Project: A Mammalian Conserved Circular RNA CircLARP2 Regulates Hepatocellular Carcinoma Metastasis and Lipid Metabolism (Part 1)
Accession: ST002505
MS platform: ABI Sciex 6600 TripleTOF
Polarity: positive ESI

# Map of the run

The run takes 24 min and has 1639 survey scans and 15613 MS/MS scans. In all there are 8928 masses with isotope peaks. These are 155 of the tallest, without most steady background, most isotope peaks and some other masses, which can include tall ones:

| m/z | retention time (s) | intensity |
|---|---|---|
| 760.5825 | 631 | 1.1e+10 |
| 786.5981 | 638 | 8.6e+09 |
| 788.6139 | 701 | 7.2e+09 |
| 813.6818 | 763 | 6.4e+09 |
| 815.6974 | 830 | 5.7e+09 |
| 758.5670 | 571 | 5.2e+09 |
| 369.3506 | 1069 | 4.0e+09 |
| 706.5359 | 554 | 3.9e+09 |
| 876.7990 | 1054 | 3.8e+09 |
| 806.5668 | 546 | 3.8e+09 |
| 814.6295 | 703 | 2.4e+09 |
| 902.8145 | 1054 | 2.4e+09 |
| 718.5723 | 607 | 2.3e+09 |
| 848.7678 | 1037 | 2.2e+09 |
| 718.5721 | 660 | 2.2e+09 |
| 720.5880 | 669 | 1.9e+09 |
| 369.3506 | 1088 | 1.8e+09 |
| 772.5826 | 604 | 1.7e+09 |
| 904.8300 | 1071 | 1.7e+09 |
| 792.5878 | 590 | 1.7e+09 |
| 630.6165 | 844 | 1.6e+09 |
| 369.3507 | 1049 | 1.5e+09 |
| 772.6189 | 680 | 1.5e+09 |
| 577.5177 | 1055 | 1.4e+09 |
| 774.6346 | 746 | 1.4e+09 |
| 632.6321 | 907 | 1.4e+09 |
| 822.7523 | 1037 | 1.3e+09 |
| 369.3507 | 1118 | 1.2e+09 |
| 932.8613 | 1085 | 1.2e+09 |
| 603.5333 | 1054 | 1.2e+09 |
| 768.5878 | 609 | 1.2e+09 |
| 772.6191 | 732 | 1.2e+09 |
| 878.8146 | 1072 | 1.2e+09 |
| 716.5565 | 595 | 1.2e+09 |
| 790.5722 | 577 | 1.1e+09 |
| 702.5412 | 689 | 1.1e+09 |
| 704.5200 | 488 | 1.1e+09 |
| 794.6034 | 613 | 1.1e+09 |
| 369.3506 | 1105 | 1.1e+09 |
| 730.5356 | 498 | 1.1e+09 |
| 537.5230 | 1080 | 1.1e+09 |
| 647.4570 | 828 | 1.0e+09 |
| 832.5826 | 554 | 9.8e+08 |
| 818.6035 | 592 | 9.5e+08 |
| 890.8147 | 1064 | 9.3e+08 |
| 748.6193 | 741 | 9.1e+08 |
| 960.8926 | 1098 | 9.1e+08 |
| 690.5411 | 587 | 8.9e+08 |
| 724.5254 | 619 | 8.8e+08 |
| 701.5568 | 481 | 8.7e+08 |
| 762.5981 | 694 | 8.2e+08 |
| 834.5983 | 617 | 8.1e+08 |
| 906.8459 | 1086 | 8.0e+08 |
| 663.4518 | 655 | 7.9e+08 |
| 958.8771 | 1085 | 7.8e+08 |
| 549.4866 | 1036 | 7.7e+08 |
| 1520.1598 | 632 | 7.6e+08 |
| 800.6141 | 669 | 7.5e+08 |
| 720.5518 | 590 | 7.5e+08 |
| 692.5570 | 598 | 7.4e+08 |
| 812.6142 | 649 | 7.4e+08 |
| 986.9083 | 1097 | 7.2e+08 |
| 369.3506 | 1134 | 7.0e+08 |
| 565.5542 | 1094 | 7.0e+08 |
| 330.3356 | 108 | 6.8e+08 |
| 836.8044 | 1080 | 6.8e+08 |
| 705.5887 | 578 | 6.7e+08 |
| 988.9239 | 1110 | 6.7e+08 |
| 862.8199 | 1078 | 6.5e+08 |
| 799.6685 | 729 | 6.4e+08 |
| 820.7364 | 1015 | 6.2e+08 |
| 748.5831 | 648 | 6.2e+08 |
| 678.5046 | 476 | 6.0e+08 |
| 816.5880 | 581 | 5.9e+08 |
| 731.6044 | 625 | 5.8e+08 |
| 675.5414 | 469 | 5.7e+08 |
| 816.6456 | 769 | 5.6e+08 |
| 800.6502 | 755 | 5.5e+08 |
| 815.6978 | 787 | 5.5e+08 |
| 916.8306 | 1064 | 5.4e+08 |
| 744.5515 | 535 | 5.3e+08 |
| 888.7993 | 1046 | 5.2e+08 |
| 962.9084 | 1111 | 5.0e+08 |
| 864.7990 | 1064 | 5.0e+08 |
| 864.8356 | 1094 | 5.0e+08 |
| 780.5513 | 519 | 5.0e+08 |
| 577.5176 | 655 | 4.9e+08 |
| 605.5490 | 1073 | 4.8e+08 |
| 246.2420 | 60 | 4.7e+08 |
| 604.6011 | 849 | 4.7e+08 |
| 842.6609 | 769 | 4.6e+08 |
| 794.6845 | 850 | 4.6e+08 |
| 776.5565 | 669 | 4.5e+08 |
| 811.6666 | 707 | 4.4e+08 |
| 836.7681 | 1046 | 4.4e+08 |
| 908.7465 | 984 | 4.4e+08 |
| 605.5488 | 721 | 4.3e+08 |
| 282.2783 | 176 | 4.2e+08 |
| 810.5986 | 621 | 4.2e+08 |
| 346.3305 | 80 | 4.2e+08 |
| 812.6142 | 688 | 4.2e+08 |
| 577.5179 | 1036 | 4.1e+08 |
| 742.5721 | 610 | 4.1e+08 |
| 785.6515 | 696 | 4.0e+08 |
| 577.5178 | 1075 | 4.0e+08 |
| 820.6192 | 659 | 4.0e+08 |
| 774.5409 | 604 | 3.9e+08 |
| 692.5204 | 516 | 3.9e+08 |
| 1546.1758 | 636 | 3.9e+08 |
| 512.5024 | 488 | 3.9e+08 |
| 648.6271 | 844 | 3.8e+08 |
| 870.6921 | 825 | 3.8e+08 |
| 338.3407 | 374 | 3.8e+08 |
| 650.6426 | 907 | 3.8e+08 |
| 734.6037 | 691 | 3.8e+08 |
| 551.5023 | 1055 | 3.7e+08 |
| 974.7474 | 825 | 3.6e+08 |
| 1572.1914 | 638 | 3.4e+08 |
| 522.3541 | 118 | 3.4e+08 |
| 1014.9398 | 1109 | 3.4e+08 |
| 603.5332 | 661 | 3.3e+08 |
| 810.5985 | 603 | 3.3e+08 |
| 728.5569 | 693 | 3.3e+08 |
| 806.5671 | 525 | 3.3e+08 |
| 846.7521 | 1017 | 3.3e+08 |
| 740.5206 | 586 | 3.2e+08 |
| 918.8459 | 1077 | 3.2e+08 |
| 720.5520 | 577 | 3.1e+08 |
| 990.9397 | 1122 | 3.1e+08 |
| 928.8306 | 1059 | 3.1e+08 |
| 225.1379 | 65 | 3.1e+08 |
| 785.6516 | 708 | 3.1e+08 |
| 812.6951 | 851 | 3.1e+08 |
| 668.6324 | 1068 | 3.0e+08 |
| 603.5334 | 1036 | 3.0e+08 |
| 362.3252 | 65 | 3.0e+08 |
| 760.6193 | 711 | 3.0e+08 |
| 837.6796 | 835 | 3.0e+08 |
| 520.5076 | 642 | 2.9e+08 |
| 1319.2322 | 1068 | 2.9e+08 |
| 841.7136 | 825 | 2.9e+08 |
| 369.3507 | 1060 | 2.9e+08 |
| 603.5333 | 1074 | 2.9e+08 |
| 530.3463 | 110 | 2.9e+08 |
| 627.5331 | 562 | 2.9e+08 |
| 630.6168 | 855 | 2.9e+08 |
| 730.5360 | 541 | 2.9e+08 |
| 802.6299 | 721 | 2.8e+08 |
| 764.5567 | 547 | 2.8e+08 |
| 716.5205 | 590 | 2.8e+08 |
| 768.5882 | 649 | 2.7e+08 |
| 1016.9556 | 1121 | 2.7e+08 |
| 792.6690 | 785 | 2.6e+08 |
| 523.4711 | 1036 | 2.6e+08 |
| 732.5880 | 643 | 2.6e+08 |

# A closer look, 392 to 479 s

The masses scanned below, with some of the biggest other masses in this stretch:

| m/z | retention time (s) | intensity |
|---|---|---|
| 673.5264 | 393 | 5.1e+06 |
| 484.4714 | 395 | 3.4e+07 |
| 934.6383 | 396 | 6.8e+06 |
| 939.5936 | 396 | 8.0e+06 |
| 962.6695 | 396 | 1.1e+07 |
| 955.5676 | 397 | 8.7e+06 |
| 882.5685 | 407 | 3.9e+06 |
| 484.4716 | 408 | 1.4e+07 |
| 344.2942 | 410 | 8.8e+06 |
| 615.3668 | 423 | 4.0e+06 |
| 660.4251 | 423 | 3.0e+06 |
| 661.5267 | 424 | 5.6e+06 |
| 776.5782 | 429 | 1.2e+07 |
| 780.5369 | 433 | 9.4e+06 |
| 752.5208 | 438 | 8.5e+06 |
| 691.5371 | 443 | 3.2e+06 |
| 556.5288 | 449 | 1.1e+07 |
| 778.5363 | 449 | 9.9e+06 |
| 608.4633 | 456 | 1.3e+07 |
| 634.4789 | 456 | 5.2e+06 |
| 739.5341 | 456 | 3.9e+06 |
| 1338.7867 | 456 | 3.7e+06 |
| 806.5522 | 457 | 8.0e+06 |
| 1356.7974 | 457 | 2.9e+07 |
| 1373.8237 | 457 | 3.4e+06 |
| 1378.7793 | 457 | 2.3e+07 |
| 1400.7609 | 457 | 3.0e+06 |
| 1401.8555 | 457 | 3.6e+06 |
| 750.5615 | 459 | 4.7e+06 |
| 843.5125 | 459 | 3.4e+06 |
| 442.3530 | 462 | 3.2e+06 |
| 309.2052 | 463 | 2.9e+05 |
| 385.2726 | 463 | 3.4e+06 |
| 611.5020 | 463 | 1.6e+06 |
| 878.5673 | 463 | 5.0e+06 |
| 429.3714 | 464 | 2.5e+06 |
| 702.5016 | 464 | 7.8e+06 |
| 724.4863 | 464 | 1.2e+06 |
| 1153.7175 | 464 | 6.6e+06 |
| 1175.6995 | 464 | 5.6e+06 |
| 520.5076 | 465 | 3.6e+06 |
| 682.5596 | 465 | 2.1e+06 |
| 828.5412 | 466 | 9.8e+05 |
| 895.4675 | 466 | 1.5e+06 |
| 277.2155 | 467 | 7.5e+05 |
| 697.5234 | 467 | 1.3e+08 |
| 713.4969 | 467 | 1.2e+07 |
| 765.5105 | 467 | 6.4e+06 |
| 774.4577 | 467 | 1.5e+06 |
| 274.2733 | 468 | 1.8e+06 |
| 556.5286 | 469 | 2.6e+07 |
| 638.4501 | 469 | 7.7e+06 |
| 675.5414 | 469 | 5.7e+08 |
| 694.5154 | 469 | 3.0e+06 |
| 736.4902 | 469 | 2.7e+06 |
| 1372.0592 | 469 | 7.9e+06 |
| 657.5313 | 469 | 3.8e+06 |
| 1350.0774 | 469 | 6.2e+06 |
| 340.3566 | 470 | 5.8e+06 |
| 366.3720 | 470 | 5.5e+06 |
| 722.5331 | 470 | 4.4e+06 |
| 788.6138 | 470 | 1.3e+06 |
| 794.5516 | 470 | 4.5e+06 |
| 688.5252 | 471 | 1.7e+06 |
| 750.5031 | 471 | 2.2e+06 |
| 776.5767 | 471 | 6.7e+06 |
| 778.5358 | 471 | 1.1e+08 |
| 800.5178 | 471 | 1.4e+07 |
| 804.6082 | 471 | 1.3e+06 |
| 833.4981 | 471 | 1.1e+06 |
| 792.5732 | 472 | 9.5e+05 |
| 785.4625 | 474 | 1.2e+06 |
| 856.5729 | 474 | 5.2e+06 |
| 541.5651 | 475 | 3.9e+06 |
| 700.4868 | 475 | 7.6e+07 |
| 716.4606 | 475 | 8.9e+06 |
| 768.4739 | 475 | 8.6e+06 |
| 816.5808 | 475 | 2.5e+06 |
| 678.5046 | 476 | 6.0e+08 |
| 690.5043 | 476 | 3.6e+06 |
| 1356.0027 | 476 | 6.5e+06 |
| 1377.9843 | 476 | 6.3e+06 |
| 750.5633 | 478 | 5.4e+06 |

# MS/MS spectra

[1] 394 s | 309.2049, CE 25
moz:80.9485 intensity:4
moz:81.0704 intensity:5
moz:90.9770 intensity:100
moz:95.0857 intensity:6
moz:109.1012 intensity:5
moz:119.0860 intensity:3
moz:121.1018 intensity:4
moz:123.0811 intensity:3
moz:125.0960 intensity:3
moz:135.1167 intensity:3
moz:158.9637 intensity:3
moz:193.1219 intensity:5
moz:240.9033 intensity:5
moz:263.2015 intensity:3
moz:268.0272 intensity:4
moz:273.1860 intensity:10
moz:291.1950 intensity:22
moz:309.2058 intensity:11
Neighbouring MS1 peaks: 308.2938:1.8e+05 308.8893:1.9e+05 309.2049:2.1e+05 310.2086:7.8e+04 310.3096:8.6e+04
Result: Best ion formula, uncertain: C18H29O4+. This ion alone may not settle the call. Some main peaks are unassigned, so the spectrum may be mixed. The spectrum may be mixed.

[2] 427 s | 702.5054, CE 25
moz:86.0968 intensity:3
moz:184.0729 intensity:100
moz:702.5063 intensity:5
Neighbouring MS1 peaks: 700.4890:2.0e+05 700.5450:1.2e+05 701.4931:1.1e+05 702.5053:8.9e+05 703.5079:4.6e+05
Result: Likely formula C38H72NO8P ([M+H]+, ion C38H73NO8P+). Likely class: Glycerophospholipids.
Peaks:
m/z 702.5063 C38H73NO8P+ (precursor)
m/z 184.0729 C5H15NO4P+

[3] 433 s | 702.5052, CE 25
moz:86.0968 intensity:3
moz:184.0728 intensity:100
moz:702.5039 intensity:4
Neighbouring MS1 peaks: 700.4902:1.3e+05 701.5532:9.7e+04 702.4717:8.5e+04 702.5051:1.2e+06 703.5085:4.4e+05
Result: Likely formula C38H72NO8P ([M+H]+, ion C38H73NO8P+). Likely class: Glycerophospholipids.
Peaks:
m/z 702.5039 C38H73NO8P+ (precursor)
m/z 184.0728 C5H15NO4P+

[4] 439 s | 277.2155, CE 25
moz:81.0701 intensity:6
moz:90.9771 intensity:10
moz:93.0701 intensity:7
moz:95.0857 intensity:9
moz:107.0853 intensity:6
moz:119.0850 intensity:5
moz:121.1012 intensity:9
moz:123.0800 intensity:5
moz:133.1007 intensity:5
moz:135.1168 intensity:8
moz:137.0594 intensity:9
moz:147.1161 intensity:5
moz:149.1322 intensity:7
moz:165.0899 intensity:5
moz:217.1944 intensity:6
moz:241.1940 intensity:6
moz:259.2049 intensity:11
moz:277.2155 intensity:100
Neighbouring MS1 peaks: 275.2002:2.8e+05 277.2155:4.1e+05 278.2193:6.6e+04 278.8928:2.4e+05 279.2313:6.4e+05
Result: The ion is C18H29O2+.
Peaks:
m/z 277.2155 C18H29O2+ (precursor)
m/z 259.2049 C18H27O+
m/z 217.1944 C16H25+
m/z 149.1322 C11H17+
m/z 147.1161 C11H15+
m/z 137.0594 C8H9O2+
m/z 135.1168 C10H15+
m/z 133.1007 C10H13+
m/z 123.0800 C8H11O+
m/z 121.1012 C9H13+
m/z 119.0850 C9H11+
m/z 107.0853 C8H11+
m/z 95.0857 C7H11+
m/z 93.0701 C7H9+
m/z 81.0701 C6H9+

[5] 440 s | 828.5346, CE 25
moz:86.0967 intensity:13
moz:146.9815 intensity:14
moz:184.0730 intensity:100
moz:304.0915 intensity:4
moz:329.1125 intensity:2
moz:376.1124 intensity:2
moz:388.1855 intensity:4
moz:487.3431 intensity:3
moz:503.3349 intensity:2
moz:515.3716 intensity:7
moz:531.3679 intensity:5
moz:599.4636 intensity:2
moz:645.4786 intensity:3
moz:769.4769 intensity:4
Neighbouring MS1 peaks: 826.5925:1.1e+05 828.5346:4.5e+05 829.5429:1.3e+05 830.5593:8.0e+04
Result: The ion is C42H80NNaO11P+. Likely class: Glycerophospholipids. This ion alone may not settle the call.
Peaks:
m/z 388.1855 C16H32NNaO6P+
m/z 146.9815 C2H5NaO4P+
m/z 86.0967 C5H12N+

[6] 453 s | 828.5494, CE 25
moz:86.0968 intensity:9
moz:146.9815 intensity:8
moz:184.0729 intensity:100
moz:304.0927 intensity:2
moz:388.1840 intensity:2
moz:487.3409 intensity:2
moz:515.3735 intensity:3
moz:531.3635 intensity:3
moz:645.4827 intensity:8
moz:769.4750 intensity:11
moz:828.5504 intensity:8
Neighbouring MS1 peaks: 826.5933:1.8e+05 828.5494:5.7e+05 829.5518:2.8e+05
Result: Best ion formula, uncertain: C46H80NNaO8P+. Likely class: Glycerophospholipids.
Peaks:
m/z 828.5504 C46H80NNaO8P+ (precursor)
m/z 645.4827 C34H71NaO7P+
m/z 146.9815 C2H5NaO4P+
m/z 86.0968 C5H12N+

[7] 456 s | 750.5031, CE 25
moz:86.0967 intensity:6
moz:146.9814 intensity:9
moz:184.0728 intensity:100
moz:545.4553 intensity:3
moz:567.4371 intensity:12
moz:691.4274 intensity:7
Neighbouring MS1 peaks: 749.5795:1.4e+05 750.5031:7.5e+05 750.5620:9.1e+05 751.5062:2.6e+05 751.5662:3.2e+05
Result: The ion is C40H74NNaO8P+. Likely class: Glycerophospholipids.
Peaks:
m/z 146.9814 C2H5NaO4P+
m/z 86.0967 C5H12N+

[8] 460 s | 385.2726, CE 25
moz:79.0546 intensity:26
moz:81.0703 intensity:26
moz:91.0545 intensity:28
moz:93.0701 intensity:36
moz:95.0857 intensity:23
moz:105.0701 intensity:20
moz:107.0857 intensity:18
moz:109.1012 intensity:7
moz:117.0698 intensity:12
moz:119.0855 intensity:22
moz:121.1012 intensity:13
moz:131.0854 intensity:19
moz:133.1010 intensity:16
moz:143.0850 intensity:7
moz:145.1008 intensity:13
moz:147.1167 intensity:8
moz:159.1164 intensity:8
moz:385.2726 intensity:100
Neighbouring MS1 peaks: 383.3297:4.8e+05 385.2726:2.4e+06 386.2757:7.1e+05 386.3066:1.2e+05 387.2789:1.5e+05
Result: The ion is C25H37O3+.
Peaks:
m/z 385.2726 C25H37O3+ (precursor)
m/z 159.1164 C12H15+
m/z 147.1167 C11H15+
m/z 145.1008 C11H13+
m/z 143.0850 C11H11+
m/z 133.1010 C10H13+
m/z 131.0854 C10H11+
m/z 121.1012 C9H13+
m/z 119.0855 C9H11+
m/z 117.0698 C9H9+
m/z 109.1012 C8H13+
m/z 107.0857 C8H11+
m/z 105.0701 C8H9+
m/z 95.0857 C7H11+
m/z 93.0701 C7H9+
m/z 91.0545 C7H7+
m/z 81.0703 C6H9+
m/z 79.0546 C6H7+

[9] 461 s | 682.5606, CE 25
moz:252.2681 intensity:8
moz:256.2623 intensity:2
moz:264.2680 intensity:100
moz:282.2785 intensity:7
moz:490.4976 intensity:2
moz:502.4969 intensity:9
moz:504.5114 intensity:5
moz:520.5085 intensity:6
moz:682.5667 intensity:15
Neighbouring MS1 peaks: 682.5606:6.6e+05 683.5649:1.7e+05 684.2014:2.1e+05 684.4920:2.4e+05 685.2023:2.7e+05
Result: Likely formula C40H77NO8 ([M+H-H2O]+, ion C40H76NO7+). Likely class: Sphingolipids.
Peaks:
m/z 682.5667 C40H76NO7+ (precursor)
m/z 520.5085 C34H66NO2+
m/z 502.4969 C34H64NO+
m/z 282.2785 C18H36NO+
m/z 264.2680 C18H34N+
m/z 252.2681 C17H34N+

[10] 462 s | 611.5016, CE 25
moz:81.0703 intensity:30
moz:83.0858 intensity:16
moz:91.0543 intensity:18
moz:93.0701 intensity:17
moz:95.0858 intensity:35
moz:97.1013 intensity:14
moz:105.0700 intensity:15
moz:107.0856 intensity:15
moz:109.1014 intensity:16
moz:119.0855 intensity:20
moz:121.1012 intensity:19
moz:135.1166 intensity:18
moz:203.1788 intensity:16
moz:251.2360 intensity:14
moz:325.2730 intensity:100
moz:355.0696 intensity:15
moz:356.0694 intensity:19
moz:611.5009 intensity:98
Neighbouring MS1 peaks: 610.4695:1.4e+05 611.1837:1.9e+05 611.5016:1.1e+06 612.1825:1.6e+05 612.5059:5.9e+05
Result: Best ion formula, uncertain: C40H67O4+.
Peaks:
m/z 611.5009 C40H67O4+ (precursor)
m/z 325.2730 C20H37O3+
m/z 203.1788 C15H23+
m/z 135.1166 C10H15+
m/z 121.1012 C9H13+
m/z 119.0855 C9H11+
m/z 109.1014 C8H13+
m/z 107.0856 C8H11+
m/z 105.0700 C8H9+
m/z 97.1013 C7H13+
m/z 95.0858 C7H11+
m/z 93.0701 C7H9+
m/z 91.0543 C7H7+
m/z 83.0858 C6H11+
m/z 81.0703 C6H9+

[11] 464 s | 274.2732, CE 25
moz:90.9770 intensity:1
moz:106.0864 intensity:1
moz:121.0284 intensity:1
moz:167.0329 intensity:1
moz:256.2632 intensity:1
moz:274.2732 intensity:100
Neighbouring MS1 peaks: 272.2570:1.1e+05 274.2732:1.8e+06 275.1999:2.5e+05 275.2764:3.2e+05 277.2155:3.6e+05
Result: The ion is C16H36NO2+.
Peaks:
m/z 274.2732 C16H36NO2+ (precursor)
m/z 256.2632 C16H34NO+
m/z 106.0864 C4H12NO2+

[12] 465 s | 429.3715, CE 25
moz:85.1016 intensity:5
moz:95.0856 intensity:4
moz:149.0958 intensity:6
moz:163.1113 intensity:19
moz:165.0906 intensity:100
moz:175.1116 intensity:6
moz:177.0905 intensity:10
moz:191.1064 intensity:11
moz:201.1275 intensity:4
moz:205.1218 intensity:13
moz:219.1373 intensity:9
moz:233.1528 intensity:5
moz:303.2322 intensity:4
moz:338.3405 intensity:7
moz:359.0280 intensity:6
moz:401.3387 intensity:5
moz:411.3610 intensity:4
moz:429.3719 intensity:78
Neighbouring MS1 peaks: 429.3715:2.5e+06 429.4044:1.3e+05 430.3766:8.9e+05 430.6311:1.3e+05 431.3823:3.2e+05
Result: The ion is C29H49O2+. Likely class: Prenol lipids.
Peaks:
m/z 429.3719 C29H49O2+ (precursor)
m/z 233.1528 C15H21O2+
m/z 219.1373 C14H19O2+
m/z 205.1218 C13H17O2+
m/z 191.1064 C12H15O2+
m/z 177.0905 C11H13O2+
m/z 175.1116 C12H15O+
m/z 165.0906 C10H13O2+
m/z 163.1113 C11H15O+
m/z 149.0958 C10H13O+
m/z 85.1016 C6H13+

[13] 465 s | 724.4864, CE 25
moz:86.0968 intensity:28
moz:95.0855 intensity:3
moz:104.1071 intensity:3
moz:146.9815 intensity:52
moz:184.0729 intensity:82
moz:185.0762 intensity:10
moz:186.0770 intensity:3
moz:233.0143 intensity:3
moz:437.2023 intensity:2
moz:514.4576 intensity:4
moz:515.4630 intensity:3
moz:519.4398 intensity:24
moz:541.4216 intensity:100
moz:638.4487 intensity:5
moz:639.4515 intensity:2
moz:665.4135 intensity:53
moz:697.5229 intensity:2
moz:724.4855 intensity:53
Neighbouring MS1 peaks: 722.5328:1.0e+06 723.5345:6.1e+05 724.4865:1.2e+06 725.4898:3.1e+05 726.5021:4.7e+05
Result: This mass peaks at the same time as that of scan 2, and the two masses fit one molecule, C38H72NO8P, as [M+H]+ there and [M+Na]+ here. Lipid PC 30:2 (C38H72NO8P, [M+Na]+); chains and positions are not fixed.
Peaks:
m/z 724.4855 C38H72NNaO8P+ (precursor)
m/z 665.4135 C35H63NaO8P+
m/z 146.9815 C2H5NaO4P+
m/z 86.0968 C5H12N+

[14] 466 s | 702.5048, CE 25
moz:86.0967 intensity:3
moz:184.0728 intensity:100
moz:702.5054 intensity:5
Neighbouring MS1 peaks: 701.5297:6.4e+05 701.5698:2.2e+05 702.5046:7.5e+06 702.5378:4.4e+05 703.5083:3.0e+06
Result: Elutes with scan 13, and together they fit one molecule, C38H72NO8P, as [M+Na]+ there and [M+H]+ here. So this ion is probably C38H73NO8P+.
Peaks:
m/z 702.5054 C38H73NO8P+ (precursor)
m/z 184.0728 C5H15NO4P+

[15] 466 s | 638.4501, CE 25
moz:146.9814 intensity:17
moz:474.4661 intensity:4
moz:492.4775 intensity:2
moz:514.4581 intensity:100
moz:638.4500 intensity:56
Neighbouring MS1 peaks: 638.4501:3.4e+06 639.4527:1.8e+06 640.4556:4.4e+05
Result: The ion is C34H66NNaO6P+. This ion alone may not settle the call.
Peaks:
m/z 638.4500 C34H66NNaO6P+ (precursor)
m/z 514.4581 C32H61NNaO2+
m/z 146.9814 C2H5NaO4P+

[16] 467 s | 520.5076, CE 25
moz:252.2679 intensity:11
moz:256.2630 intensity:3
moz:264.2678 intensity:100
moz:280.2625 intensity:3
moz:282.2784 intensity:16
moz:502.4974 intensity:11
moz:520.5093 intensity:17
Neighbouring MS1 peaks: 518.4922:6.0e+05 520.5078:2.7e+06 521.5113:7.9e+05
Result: The ion is C34H66NO2+. Likely class: Sphingolipids.
Peaks:
m/z 520.5093 C34H66NO2+ (precursor)
m/z 502.4974 C34H64NO+
m/z 282.2784 C18H36NO+
m/z 264.2678 C18H34N+
m/z 252.2679 C17H34N+

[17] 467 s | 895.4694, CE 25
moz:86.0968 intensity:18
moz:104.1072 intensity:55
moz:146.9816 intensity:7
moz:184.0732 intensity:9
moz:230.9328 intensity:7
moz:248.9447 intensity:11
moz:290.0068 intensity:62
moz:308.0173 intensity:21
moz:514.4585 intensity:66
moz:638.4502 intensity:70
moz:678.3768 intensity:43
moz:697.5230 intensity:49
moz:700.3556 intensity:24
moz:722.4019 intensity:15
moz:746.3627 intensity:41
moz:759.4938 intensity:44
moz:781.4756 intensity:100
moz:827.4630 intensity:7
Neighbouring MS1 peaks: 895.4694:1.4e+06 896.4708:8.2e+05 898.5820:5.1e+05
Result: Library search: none. Formula: undetermined. Fragments with one fitting formula: 104.1072 C5H14NO+, 86.0968 C5H12N+. Possible markers: 104.1072 (choline).

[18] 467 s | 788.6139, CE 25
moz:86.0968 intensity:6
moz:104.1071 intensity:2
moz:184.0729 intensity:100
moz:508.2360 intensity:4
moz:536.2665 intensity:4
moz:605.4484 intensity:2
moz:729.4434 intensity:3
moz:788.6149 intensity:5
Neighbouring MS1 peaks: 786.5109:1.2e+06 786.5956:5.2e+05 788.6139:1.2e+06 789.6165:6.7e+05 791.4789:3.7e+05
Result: phosphatidylcholine; PC 36:1; C44H86NO8P; [M+H]+.
Peaks:
m/z 788.6149 C44H87NO8P+ (precursor)
m/z 184.0729 C5H15NO4P+
m/z 86.0968 C5H12N+

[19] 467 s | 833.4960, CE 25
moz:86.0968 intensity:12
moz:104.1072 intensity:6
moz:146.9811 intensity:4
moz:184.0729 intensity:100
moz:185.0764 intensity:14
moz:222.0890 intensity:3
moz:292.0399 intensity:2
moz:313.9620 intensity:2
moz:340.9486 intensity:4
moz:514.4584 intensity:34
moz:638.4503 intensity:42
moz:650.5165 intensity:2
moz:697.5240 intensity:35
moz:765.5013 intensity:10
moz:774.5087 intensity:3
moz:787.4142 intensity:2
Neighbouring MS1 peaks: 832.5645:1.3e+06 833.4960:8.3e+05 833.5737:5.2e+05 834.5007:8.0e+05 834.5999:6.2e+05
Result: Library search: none. Formula: undetermined. Fragments with one fitting formula: 104.1072 C5H14NO+, 86.0968 C5H12N+.

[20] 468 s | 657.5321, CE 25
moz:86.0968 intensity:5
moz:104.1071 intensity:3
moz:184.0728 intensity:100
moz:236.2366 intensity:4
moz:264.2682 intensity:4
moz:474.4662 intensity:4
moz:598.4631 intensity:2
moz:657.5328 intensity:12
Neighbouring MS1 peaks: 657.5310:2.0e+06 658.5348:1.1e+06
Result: Likely formula C37H75N2O6P ([M+H-H2O]+, ion C37H74N2O5P+). Likely class: Sphingolipids.
Peaks:
m/z 657.5328 C37H74N2O5P+ (precursor)
m/z 474.4662 C32H60NO+
m/z 264.2682 C18H34N+
m/z 184.0728 C5H15NO4P+
m/z 86.0968 C5H12N+

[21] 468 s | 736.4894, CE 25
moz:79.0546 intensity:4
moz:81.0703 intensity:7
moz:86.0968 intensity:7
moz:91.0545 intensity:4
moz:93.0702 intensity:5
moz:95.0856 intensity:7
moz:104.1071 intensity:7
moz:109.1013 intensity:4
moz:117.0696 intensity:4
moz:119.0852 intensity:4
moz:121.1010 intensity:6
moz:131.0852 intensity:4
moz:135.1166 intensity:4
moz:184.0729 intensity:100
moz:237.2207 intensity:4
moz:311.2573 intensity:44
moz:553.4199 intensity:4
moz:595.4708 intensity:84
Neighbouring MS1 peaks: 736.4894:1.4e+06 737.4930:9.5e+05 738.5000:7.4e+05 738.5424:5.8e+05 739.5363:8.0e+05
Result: The ion is C41H71NO8P+. Likely class: Glycerophospholipids.
Peaks:
m/z 311.2573 C19H35O3+
m/z 184.0729 C5H15NO4P+
m/z 135.1166 C10H15+
m/z 131.0852 C10H11+
m/z 121.1010 C9H13+
m/z 119.0852 C9H11+
m/z 104.1071 C5H14NO+
m/z 95.0856 C7H11+
m/z 93.0702 C7H9+
m/z 91.0545 C7H7+
m/z 86.0968 C5H12N+
m/z 81.0703 C6H9+
m/z 79.0546 C6H7+

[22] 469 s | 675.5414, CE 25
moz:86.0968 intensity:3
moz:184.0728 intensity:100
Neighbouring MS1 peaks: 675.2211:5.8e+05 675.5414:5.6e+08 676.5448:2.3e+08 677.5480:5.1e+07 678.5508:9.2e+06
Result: Likely formula C37H75N2O6P ([M+H]+, ion C37H76N2O6P+).
Peaks:
m/z 184.0728 C5H15NO4P+

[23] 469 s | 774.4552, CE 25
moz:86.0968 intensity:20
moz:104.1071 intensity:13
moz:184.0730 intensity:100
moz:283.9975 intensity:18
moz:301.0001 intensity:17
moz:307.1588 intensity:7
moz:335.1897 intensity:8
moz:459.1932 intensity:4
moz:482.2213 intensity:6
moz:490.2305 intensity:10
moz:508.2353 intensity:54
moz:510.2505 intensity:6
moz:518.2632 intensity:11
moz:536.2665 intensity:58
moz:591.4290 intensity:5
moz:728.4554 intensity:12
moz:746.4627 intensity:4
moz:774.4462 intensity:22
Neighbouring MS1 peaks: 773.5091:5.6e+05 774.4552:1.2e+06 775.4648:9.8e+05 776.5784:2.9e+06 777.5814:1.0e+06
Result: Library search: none. Formula: undetermined. Fragments with one fitting formula: 104.1071 C5H14NO+, 86.0968 C5H12N+.

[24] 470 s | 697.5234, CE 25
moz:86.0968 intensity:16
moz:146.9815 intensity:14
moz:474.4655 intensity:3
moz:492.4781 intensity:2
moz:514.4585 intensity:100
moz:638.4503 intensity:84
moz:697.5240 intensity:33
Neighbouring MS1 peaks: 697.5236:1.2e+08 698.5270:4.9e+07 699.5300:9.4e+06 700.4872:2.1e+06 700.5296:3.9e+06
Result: Comes out with scan 22, and the two masses fit one molecule, C37H75N2O6P, as [M+H]+ there and [M+Na]+ here. Lipid SM 32:1;O2 (C37H75N2O6P, [M+Na]+); chains and positions are not fixed.
Peaks:
m/z 697.5240 C37H75N2NaO6P+ (precursor)
m/z 514.4585 C32H61NNaO2+
m/z 146.9815 C2H5NaO4P+
m/z 86.0968 C5H12N+

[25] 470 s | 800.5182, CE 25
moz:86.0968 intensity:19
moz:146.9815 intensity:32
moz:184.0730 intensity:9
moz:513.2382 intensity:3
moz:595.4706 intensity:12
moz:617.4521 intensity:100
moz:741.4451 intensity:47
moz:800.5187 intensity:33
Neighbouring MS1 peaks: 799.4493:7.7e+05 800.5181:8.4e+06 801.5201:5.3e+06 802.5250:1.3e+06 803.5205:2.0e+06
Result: Likely formula C44H76NO8P ([M+Na]+, ion C44H76NNaO8P+). Likely class: Glycerophospholipids.
Peaks:
m/z 800.5187 C44H76NNaO8P+ (precursor)
m/z 741.4451 C41H67NaO8P+
m/z 617.4521 C32H67NaO7P+
m/z 146.9815 C2H5NaO4P+
m/z 86.0968 C5H12N+

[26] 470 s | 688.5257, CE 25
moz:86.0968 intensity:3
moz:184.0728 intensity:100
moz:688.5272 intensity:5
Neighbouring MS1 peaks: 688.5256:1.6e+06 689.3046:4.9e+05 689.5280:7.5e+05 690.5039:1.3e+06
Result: Lipid: PC O-30:2 (C38H74NO7P, [M+H]+). Sum composition; the individual chains are not resolved.
Peaks:
m/z 688.5272 C38H75NO7P+ (precursor)
m/z 184.0728 C5H15NO4P+

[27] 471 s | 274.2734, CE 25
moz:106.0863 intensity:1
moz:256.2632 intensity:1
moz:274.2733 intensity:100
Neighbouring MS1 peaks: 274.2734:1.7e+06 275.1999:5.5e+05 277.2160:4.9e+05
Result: The ion is C16H36NO2+. This scan alone may not settle the call.
Peaks:
m/z 274.2733 C16H36NO2+ (precursor)
m/z 256.2632 C16H34NO+
m/z 106.0863 C4H12NO2+

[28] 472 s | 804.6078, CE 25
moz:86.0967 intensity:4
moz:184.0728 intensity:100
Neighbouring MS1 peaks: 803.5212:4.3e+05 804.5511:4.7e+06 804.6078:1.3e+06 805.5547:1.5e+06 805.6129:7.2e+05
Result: Likely formula C44H86NO9P ([M+H]+, ion C44H87NO9P+). Likely class: Glycerophospholipids. The spectrum may be mixed.
Peaks:
m/z 184.0728 C5H15NO4P+

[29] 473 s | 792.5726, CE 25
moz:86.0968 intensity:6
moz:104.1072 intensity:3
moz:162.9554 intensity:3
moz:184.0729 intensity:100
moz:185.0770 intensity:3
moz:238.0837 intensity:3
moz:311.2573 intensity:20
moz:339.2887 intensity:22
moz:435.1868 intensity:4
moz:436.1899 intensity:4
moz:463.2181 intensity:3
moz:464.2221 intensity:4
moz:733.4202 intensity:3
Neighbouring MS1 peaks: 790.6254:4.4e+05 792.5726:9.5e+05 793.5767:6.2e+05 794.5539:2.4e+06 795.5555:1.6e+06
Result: Tentatively the lipid PC 34:1;O2 (C42H82NO10P, [M+H]+). This spectrum alone may not be enough to confirm it.
Peaks:
m/z 339.2887 C21H39O3+
m/z 311.2573 C19H35O3+
m/z 184.0729 C5H15NO4P+
m/z 86.0968 C5H12N+

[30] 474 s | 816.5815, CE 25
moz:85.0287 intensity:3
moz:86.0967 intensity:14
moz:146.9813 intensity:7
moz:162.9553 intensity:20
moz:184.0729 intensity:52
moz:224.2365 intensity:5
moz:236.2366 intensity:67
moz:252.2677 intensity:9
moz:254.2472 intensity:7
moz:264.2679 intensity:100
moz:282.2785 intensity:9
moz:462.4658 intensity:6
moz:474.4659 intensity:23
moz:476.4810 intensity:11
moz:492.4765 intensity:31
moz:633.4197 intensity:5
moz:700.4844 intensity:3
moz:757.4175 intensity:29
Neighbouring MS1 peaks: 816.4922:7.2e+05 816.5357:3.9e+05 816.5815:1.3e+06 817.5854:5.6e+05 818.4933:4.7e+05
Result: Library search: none. Formula: undetermined. Precursor loses C12H20O10 to 492.4765. Fragments with one fitting formula: 86.0967 C5H12N+.

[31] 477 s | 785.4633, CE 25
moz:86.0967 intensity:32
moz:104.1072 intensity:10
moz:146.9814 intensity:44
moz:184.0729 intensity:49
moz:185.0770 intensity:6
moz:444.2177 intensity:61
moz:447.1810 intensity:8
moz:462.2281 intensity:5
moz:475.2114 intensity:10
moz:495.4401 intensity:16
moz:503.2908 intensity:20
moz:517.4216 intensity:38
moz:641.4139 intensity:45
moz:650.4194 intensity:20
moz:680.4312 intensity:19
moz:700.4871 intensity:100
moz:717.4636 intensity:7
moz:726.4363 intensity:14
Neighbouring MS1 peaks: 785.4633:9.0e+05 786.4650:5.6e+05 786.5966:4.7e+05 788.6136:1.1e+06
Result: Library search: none. Formula: undetermined. Fragments with one fitting formula: 104.1072 C5H14NO+, 86.0967 C5H12N+.

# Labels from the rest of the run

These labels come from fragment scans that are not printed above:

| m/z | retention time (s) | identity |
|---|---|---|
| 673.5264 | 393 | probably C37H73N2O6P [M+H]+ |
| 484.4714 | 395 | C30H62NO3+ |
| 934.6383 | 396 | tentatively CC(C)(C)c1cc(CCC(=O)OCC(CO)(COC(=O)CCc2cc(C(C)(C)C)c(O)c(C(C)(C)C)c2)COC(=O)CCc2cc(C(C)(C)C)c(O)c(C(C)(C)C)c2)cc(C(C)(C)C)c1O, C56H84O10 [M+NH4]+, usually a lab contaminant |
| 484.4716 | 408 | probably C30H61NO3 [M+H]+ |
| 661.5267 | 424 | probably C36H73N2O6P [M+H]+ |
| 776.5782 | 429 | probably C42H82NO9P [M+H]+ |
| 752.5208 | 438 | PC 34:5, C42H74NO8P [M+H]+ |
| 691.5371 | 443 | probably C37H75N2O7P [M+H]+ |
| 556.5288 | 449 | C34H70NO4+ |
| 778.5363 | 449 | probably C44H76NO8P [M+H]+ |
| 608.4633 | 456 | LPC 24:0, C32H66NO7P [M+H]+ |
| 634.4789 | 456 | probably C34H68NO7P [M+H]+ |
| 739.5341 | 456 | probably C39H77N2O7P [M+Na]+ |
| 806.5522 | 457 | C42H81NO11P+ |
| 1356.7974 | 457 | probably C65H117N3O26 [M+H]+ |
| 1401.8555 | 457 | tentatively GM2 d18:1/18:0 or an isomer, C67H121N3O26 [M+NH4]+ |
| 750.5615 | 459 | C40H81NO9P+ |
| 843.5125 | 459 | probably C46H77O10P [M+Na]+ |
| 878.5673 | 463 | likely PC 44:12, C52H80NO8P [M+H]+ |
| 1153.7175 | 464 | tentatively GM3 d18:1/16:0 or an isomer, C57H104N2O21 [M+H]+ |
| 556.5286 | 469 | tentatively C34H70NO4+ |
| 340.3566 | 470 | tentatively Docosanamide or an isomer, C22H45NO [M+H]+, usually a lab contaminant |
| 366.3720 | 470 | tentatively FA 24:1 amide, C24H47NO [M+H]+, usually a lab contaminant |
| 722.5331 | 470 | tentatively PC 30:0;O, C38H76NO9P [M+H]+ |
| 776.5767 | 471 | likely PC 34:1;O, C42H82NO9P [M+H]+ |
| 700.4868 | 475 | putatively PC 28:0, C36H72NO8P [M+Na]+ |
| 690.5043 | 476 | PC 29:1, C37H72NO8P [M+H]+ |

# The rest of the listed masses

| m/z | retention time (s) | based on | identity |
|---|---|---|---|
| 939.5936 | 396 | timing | probably [M+Na]+ of the molecule that gives 934.6383 (C56H84O10), usually a lab contaminant |
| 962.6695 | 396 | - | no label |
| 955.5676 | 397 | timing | probably [M+K]+ of the molecule that gives 934.6383 (C56H84O10), usually a lab contaminant |
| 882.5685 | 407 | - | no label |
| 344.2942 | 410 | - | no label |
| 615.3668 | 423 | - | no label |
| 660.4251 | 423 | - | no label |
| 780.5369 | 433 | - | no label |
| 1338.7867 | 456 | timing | probably [M+H-H2O]+ of the molecule that gives 1356.7974 (C65H117N3O26) |
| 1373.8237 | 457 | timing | probably [M+NH4]+ of the molecule that gives 1356.7974 (C65H117N3O26) |
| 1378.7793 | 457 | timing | probably [M+Na]+ of the molecule that gives 1356.7974 (C65H117N3O26) |
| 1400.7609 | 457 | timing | probably [M+2Na-H]+ of the molecule that gives 1356.7974 (C65H117N3O26) |
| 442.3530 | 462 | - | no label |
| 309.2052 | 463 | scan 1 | tentatively C18H29O4+ (the spectrum may be mixed) |
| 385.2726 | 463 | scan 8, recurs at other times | C25H37O3+ (perhaps background, or a peak's tail) |
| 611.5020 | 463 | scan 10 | tentatively C40H67O4+ |
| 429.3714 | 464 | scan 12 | C29H49O2+ |
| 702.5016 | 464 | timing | probably [M+H]+ of the molecule that gives 724.4863 (PC 30:2) |
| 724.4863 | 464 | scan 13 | PC 30:2, C38H72NO8P [M+Na]+ |
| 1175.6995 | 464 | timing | probably [M+Na]+ of the molecule that gives 1153.7175 (tentatively GM3 d18:1/16:0 or an isomer) |
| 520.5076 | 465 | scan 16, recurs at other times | C34H66NO2+ (perhaps background, or a peak's tail) |
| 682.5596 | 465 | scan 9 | probably C40H77NO8 [M+H-H2O]+ |
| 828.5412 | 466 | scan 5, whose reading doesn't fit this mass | no label |
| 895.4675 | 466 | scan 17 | no label |
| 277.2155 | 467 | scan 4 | C18H29O2+ |
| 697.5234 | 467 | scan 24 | SM 32:1;O2, C37H75N2O6P [M+Na]+ |
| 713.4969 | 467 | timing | probably [M+K]+ of the molecule that gives 697.5234 (SM 32:1;O2) |
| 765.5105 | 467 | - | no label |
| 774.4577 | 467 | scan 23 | no label |
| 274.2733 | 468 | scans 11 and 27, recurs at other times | C16H36NO2+ (perhaps background, or a peak's tail) |
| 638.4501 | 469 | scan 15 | probably C34H66NNaO6P+ |
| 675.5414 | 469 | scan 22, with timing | probably [M+H]+ of the molecule that gives 697.5234 (SM 32:1;O2) |
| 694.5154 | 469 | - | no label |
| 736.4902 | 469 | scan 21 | C41H71NO8P+ |
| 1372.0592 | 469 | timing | probably [2M+Na]+ of the molecule that gives 697.5234 (SM 32:1;O2) |
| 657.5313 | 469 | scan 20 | probably C37H75N2O6P [M+H-H2O]+ |
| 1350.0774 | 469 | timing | probably [2M+H]+ of the molecule that gives 697.5234 (SM 32:1;O2) |
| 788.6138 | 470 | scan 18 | PC 36:1, C44H86NO8P [M+H]+ |
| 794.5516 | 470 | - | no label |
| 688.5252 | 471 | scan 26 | PC O-30:2, C38H74NO7P [M+H]+ |
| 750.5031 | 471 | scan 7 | C40H74NNaO8P+ |
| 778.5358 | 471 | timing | probably [M+H]+ of the molecule that gives 800.5178 (C44H76NO8P) |
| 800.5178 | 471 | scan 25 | probably C44H76NO8P [M+Na]+ |
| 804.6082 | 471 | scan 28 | probably C44H86NO9P [M+H]+ (the spectrum may be mixed) |
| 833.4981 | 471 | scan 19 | no label |
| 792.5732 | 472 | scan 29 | tentatively PC 34:1;O2, C42H82NO10P [M+H]+ |
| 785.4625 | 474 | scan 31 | no label |
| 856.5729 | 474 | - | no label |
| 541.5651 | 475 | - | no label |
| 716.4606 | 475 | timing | probably [M+K]+ of the molecule that gives 700.4868 (putatively PC 28:0) |
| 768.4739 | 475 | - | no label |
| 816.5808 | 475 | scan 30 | no label |
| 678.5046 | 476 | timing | probably [M+H]+ of the molecule that gives 700.4868 (putatively PC 28:0) |
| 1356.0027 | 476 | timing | probably [2M+H]+ of the molecule that gives 700.4868 (putatively PC 28:0) |
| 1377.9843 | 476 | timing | probably [2M+Na]+ of the molecule that gives 700.4868 (putatively PC 28:0) |
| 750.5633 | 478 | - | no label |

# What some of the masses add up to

- At 396 s, 3 masses probably come from one molecule, tentatively CC(C)(C)c1cc(CCC(=O)OCC(CO)(COC(=O)CCc2cc(C(C)(C)C)c(O)c(C(C)(C)C)c2)COC(=O)CCc2cc(C(C)(C)C)c(O)c(C(C)(C)C)c2)cc(C(C)(C)C)c1O (C56H84O10), usually a lab contaminant: 934.6383 [M+NH4]+, 939.5936 [M+Na]+ and 955.5676 [M+K]+.
- At 457 s, 5 masses probably come from one molecule, C65H117N3O26: 1356.7974 [M+H]+, 1378.7793 [M+Na]+, 1373.8237 [M+NH4]+, 1338.7867 [M+H-H2O]+ and 1400.7609 [M+2Na-H]+.
- At 464 s, 2 masses probably come from one molecule, PC 30:2 (C38H72NO8P): 724.4863 [M+Na]+ and 702.5016 [M+H]+.
- At 464 s, 2 masses probably come from one molecule, tentatively GM3 d18:1/16:0 or an isomer (C57H104N2O21): 1153.7175 [M+H]+ and 1175.6995 [M+Na]+.
- At 467 s, 5 masses probably come from one molecule, SM 32:1;O2 (C37H75N2O6P): 697.5234 [M+Na]+, 675.5414 [M+H]+, 713.4969 [M+K]+, 1350.0774 [2M+H]+ and 1372.0592 [2M+Na]+.
- At 471 s, 2 masses probably come from one molecule, C44H76NO8P: 800.5178 [M+Na]+ and 778.5358 [M+H]+.
- At 475 s, 5 masses probably come from one molecule, putatively PC 28:0 (C36H72NO8P): 700.4868 [M+Na]+, 678.5046 [M+H]+, 716.4606 [M+K]+, 1356.0027 [2M+H]+ and 1377.9843 [2M+Na]+.